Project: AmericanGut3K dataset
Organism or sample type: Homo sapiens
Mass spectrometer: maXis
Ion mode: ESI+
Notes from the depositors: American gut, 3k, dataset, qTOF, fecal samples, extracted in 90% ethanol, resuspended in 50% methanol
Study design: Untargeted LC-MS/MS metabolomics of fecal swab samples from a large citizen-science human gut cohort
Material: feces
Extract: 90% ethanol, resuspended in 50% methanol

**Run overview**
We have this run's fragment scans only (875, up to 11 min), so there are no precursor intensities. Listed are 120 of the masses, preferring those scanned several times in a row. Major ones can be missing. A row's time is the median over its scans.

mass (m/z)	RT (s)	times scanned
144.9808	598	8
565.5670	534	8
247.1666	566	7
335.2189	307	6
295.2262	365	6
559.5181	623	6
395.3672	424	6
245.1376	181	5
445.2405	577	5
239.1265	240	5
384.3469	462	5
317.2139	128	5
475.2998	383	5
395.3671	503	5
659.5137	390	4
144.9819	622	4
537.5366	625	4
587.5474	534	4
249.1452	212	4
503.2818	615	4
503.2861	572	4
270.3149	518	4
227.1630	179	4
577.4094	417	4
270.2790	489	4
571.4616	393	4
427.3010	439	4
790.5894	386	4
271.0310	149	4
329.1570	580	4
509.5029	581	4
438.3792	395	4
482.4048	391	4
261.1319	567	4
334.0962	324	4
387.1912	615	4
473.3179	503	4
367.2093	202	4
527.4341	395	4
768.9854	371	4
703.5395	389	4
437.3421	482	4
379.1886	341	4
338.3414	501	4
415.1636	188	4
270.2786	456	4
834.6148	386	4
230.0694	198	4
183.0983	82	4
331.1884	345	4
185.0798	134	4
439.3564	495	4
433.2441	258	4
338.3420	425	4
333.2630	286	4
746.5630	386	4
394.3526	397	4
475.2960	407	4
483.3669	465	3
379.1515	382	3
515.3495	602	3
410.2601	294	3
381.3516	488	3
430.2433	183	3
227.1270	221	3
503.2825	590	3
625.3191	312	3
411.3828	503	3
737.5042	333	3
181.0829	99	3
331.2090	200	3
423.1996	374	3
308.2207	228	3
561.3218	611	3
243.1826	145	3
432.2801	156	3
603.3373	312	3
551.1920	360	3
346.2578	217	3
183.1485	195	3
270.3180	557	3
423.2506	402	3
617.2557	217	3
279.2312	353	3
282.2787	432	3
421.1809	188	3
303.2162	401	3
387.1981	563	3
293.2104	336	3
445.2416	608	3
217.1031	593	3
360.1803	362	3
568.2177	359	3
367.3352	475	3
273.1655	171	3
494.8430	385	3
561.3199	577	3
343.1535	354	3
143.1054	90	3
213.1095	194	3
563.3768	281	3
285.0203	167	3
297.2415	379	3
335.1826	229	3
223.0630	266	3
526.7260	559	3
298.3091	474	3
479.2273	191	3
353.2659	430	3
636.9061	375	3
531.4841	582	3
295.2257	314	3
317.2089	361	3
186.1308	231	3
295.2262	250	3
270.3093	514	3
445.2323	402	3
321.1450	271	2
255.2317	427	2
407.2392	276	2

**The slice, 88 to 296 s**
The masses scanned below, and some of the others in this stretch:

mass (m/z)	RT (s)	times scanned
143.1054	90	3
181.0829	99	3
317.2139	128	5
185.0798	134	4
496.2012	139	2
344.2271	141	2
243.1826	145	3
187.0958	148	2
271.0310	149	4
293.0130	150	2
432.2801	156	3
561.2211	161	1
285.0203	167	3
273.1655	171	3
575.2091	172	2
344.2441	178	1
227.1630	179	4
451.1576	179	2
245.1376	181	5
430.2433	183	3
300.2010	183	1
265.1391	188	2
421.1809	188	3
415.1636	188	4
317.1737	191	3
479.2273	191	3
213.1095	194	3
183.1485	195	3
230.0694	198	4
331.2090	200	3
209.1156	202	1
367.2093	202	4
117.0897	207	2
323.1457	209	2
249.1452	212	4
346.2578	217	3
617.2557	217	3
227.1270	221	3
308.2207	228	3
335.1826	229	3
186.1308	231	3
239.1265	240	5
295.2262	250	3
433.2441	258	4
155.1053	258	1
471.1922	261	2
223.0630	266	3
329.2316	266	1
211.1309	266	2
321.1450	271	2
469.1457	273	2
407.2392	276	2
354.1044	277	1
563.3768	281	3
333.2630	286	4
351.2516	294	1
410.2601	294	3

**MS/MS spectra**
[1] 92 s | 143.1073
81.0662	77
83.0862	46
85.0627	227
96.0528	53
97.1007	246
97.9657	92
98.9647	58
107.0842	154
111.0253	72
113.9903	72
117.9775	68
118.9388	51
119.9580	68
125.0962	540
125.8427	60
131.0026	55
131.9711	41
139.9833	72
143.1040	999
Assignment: Precursor loses H2O to 125.0962, CH2O2 to 97.1007. Low-mass fragments fit 125.0962 C8H13O+, 97.1007 C7H13+, 83.0862 C6H11+.

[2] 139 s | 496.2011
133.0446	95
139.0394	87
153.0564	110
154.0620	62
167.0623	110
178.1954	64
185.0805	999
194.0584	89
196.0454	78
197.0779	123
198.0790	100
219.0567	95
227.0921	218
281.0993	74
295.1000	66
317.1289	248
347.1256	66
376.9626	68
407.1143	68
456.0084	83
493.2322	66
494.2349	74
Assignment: The ion is C20H34NO13+.
Peaks:
139.0394 C7H7O3+
153.0564 C11H7N+•
185.0805 C9H13O4+
194.0584 C13H8NO+
196.0454 C5H10NO7+
227.0921 C11H15O5+
295.1000 C11H19O9+

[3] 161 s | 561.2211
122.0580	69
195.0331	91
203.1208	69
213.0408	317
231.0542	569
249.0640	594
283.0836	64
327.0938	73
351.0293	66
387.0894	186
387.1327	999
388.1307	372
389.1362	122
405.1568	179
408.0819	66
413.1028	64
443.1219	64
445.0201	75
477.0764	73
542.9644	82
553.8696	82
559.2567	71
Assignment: Formula only (level 4): C32H33FN2O4S, [M+H]+.
Peaks:
203.1208 C9H19N2OS+
213.0408 C12H7NO3+•
249.0640 C15H9N2O2+
388.1307 C25H21FOS+•
405.1568 C27H21N2O2+
443.1219 C26H20FN2O2S+ (loss of C6H14O2)

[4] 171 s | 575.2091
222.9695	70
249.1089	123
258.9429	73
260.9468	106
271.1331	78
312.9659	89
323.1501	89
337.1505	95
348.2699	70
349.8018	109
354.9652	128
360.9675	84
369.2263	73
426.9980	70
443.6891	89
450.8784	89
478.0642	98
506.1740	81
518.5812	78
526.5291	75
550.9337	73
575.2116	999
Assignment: Ion formula probably C27H36NaO12+.

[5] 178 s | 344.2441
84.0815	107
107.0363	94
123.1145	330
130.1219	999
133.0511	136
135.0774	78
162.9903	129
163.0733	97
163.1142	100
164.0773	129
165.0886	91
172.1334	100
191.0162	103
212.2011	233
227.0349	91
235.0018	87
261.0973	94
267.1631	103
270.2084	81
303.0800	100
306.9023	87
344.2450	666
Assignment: Precursor loses C5H8O4 to 212.2011. Low-mass fragments fit 172.1334 C9H18NO2+, 84.0815 C5H10N+.

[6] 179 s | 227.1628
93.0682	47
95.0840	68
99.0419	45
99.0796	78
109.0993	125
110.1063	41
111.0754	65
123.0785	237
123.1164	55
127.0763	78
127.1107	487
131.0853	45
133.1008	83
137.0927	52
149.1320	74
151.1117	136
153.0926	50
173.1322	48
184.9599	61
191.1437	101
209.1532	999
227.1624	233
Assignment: Ion C13H23O3+, likely [M+H]+ of C13H22O3; structure open.
Peaks:
99.0796 C6H11O+ (loss of C7H12O2)
123.1164 C9H15+ (loss of C4H8O3)
127.1107 C8H15O+ (loss of C5H8O2)
131.0853 C10H11+
133.1008 C10H13+
149.1320 C11H17+ (loss of C2H6O3)
151.1117 C10H15O+ (loss of C3H8O2)
173.1322 C13H17+ (loss of 3 H2O)
191.1437 C13H19O+ (loss of 2 H2O)
209.1532 C13H21O2+ (loss of H2O)
227.1624 C13H23O3+ (precursor)

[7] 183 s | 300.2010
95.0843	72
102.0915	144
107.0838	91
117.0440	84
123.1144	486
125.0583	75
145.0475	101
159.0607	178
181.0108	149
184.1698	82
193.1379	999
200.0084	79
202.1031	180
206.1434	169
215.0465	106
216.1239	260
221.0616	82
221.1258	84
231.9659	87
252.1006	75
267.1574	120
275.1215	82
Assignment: Low-mass fragments fit 102.0915 C5H12NO+.

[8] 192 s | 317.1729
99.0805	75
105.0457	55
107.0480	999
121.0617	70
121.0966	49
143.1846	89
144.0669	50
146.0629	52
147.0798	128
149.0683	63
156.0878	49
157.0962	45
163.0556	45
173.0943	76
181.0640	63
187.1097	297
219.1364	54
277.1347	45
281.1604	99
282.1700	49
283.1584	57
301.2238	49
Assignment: Ion C19H25O4+, likely [M+H]+ of C19H24O4; structure open. This scan alone may not settle the call.
Peaks:
99.0805 C6H11O+
107.0480 C7H7O+
147.0798 C10H11O+ (loss of C9H14O3)
219.1364 C14H19O2+ (loss of C5H6O2)

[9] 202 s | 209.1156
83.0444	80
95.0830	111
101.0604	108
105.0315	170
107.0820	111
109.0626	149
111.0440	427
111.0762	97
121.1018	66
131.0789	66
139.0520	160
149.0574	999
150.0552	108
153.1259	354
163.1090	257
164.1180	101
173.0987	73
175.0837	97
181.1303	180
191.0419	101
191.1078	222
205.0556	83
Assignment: Ion formula probably C12H17O3+. This spectrum alone may not be enough to confirm it. Much of the strong signal is not assigned to this ion.

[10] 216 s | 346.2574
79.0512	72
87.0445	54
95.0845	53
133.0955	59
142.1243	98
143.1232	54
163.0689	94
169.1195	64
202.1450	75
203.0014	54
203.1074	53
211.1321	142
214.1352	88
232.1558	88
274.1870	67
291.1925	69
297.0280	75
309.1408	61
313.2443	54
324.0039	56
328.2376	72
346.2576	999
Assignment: Ion formula probably C18H36NO5+. This spectrum alone may not be enough to confirm it.

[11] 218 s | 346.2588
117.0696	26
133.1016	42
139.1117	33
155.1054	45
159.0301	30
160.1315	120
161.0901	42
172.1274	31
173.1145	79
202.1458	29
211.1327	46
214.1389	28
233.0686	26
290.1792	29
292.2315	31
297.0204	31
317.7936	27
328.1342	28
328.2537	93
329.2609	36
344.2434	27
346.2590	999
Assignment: Ion formula probably C18H36NO5+. This scan alone may not settle the call.

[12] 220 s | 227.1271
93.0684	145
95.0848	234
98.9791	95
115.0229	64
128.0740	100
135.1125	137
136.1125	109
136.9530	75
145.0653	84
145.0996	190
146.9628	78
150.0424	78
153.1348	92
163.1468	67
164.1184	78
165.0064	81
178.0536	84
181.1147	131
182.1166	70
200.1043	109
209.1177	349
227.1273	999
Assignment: Ion formula probably C12H19O4+.

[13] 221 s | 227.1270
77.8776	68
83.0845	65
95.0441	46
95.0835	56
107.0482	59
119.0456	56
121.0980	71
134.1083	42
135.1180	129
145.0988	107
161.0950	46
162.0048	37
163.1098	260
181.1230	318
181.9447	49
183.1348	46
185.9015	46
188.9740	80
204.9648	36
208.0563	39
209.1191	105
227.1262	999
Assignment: Ion C12H19O4+, likely [M+H]+ of C12H18O4; structure open.

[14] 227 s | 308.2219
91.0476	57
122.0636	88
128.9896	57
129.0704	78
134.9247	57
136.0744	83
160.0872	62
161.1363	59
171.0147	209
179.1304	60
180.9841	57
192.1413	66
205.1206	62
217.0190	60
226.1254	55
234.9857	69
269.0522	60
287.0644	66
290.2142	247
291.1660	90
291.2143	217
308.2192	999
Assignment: Ion formula probably C18H30NO3+.

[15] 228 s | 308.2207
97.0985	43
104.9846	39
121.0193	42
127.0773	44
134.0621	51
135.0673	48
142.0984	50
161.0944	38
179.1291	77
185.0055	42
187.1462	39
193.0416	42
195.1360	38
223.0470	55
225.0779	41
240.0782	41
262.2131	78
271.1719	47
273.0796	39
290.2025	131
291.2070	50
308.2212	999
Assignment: Ion formula probably C18H30NO3+. This scan alone may not settle the call.

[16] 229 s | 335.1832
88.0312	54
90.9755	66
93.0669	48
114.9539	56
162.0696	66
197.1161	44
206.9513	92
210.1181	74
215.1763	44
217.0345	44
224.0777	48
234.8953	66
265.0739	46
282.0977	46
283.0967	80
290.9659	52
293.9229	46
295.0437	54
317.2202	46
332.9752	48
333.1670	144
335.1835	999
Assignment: Ion formula probably C19H27O5+. This scan alone may not settle the call.

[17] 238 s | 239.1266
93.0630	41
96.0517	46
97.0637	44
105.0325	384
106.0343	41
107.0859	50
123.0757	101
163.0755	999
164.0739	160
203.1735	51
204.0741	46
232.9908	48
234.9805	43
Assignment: Ion C13H19O4+, likely [M+H]+ of C13H18O4; structure open. This scan alone may not settle the call.
Peaks:
97.0637 C6H9O+ (loss of C7H10O3)
105.0325 C7H5O+ (loss of C6H14O3)
107.0859 C8H11+ (loss of C5H8O4)
163.0755 C10H11O2+ (loss of C3H8O2)

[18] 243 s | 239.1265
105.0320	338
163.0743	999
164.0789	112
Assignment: Ion C13H19O4+, likely [M+H]+ of C13H18O4; structure open. This scan alone may not settle the call.
Peaks:
163.0743 C10H11O2+ (loss of C3H8O2)
Ranked candidates for C13H18O4 [M+H]+:
1-(2-hydroxypropoxy)propan-2-yl benzoate, CC(O)COCC(C)OC(=O)c1ccccc1 (14%)
1-(1-hydroxypropan-2-yloxy)propan-2-yl benzoate, CC(CO)OCC(C)OC(=O)c1ccccc1 (7%)
2-(2-hydroxypropoxy)propyl benzoate, CC(O)COC(C)COC(=O)c1ccccc1 (6%)
3-(3-hydroxypropoxy)propyl benzoate, O=C(OCCCOCCCO)c1ccccc1 (4%)
2-(1-hydroxypropan-2-yloxy)propyl benzoate, CC(CO)OC(C)COC(=O)c1ccccc1 (3%)
something else (66%)

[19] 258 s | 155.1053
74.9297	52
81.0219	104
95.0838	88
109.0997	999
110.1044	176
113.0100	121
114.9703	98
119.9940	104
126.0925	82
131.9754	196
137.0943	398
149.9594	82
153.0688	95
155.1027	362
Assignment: Precursor loses H2O to 137.0943, CH2O2 to 109.0997.

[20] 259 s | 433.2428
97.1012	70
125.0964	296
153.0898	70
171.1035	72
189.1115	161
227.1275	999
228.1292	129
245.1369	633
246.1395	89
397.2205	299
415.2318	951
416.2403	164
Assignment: Ion formula probably C21H37O9+.
Peaks:
97.1012 C7H13+
125.0964 C8H13O+
153.0898 C9H13O2+
189.1115 C9H17O4+
227.1275 C12H19O4+
245.1369 C12H21O5+ (loss of C9H16O4)
397.2205 C21H33O7+ (loss of 2 H2O)
415.2318 C21H35O8+ (loss of H2O)
416.2403 C21H36O8+•

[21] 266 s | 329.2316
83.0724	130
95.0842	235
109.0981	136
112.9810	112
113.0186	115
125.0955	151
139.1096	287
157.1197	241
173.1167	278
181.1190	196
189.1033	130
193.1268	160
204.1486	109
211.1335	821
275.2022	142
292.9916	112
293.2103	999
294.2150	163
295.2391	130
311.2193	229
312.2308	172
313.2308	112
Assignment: The ion is C18H33O5+.

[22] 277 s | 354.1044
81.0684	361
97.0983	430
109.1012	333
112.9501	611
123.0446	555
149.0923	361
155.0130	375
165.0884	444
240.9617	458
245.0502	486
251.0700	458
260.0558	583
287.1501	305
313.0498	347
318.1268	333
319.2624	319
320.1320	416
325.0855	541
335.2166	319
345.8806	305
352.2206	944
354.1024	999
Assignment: Precursor loses HCl to 318.1268. Low-mass fragments fit 123.0446 C7H7O2+, 109.1012 C8H13+.

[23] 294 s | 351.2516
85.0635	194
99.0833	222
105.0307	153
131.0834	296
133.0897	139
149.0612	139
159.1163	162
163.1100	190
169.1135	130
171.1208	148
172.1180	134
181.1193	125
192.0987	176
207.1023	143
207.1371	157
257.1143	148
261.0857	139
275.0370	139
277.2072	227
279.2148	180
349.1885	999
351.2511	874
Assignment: Low-mass fragments fit 159.1163 C12H15+.

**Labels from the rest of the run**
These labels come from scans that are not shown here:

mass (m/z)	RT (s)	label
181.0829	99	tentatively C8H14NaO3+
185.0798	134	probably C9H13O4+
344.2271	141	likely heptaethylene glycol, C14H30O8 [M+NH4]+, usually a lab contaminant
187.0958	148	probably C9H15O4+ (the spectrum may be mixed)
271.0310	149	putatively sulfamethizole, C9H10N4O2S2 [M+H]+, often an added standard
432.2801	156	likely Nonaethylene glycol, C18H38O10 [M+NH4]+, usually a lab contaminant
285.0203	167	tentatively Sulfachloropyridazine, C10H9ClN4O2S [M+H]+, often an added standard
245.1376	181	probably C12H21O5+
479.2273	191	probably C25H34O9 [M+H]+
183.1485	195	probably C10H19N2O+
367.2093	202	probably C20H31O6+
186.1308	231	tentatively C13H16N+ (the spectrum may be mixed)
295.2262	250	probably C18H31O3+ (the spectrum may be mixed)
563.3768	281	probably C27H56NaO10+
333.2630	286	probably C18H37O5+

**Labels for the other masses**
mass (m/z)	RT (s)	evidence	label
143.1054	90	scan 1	no label
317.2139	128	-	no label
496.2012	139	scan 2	C20H34NO13+
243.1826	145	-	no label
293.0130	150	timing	probably [M+Na]+ of the molecule that gives 271.0310 (putatively sulfamethizole), often an added standard
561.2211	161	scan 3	probably C32H33FN2O4S [M+H]+
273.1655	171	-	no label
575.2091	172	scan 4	tentatively C27H36NaO12+
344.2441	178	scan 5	no label
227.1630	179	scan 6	probably C13H22O3 [M+H]+
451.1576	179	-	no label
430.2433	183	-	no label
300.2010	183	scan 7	no label
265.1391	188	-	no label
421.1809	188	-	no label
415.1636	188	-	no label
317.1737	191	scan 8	probably C19H24O4 [M+H]+
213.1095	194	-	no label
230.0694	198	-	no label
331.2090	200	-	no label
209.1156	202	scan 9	tentatively C12H17O3+ (the spectrum may be mixed)
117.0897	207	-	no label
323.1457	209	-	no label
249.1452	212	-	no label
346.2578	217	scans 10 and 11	tentatively C18H36NO5+
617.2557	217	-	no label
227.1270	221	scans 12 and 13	probably C12H18O4 [M+H]+
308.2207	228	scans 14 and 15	tentatively C18H30NO3+
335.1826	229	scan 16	tentatively C19H27O5+
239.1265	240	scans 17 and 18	probably C13H18O4 [M+H]+
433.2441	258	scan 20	tentatively C21H37O9+
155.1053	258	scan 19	no label
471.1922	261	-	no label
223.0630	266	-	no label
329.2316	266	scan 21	probably C18H33O5+
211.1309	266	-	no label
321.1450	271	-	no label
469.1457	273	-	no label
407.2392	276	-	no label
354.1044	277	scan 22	no label
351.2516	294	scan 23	no label
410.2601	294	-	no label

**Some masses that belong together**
- At 149 s, 2 masses probably come from one molecule, putatively sulfamethizole (C9H10N4O2S2), often an added standard: 271.0310 [M+H]+ and 293.0130 [M+Na]+.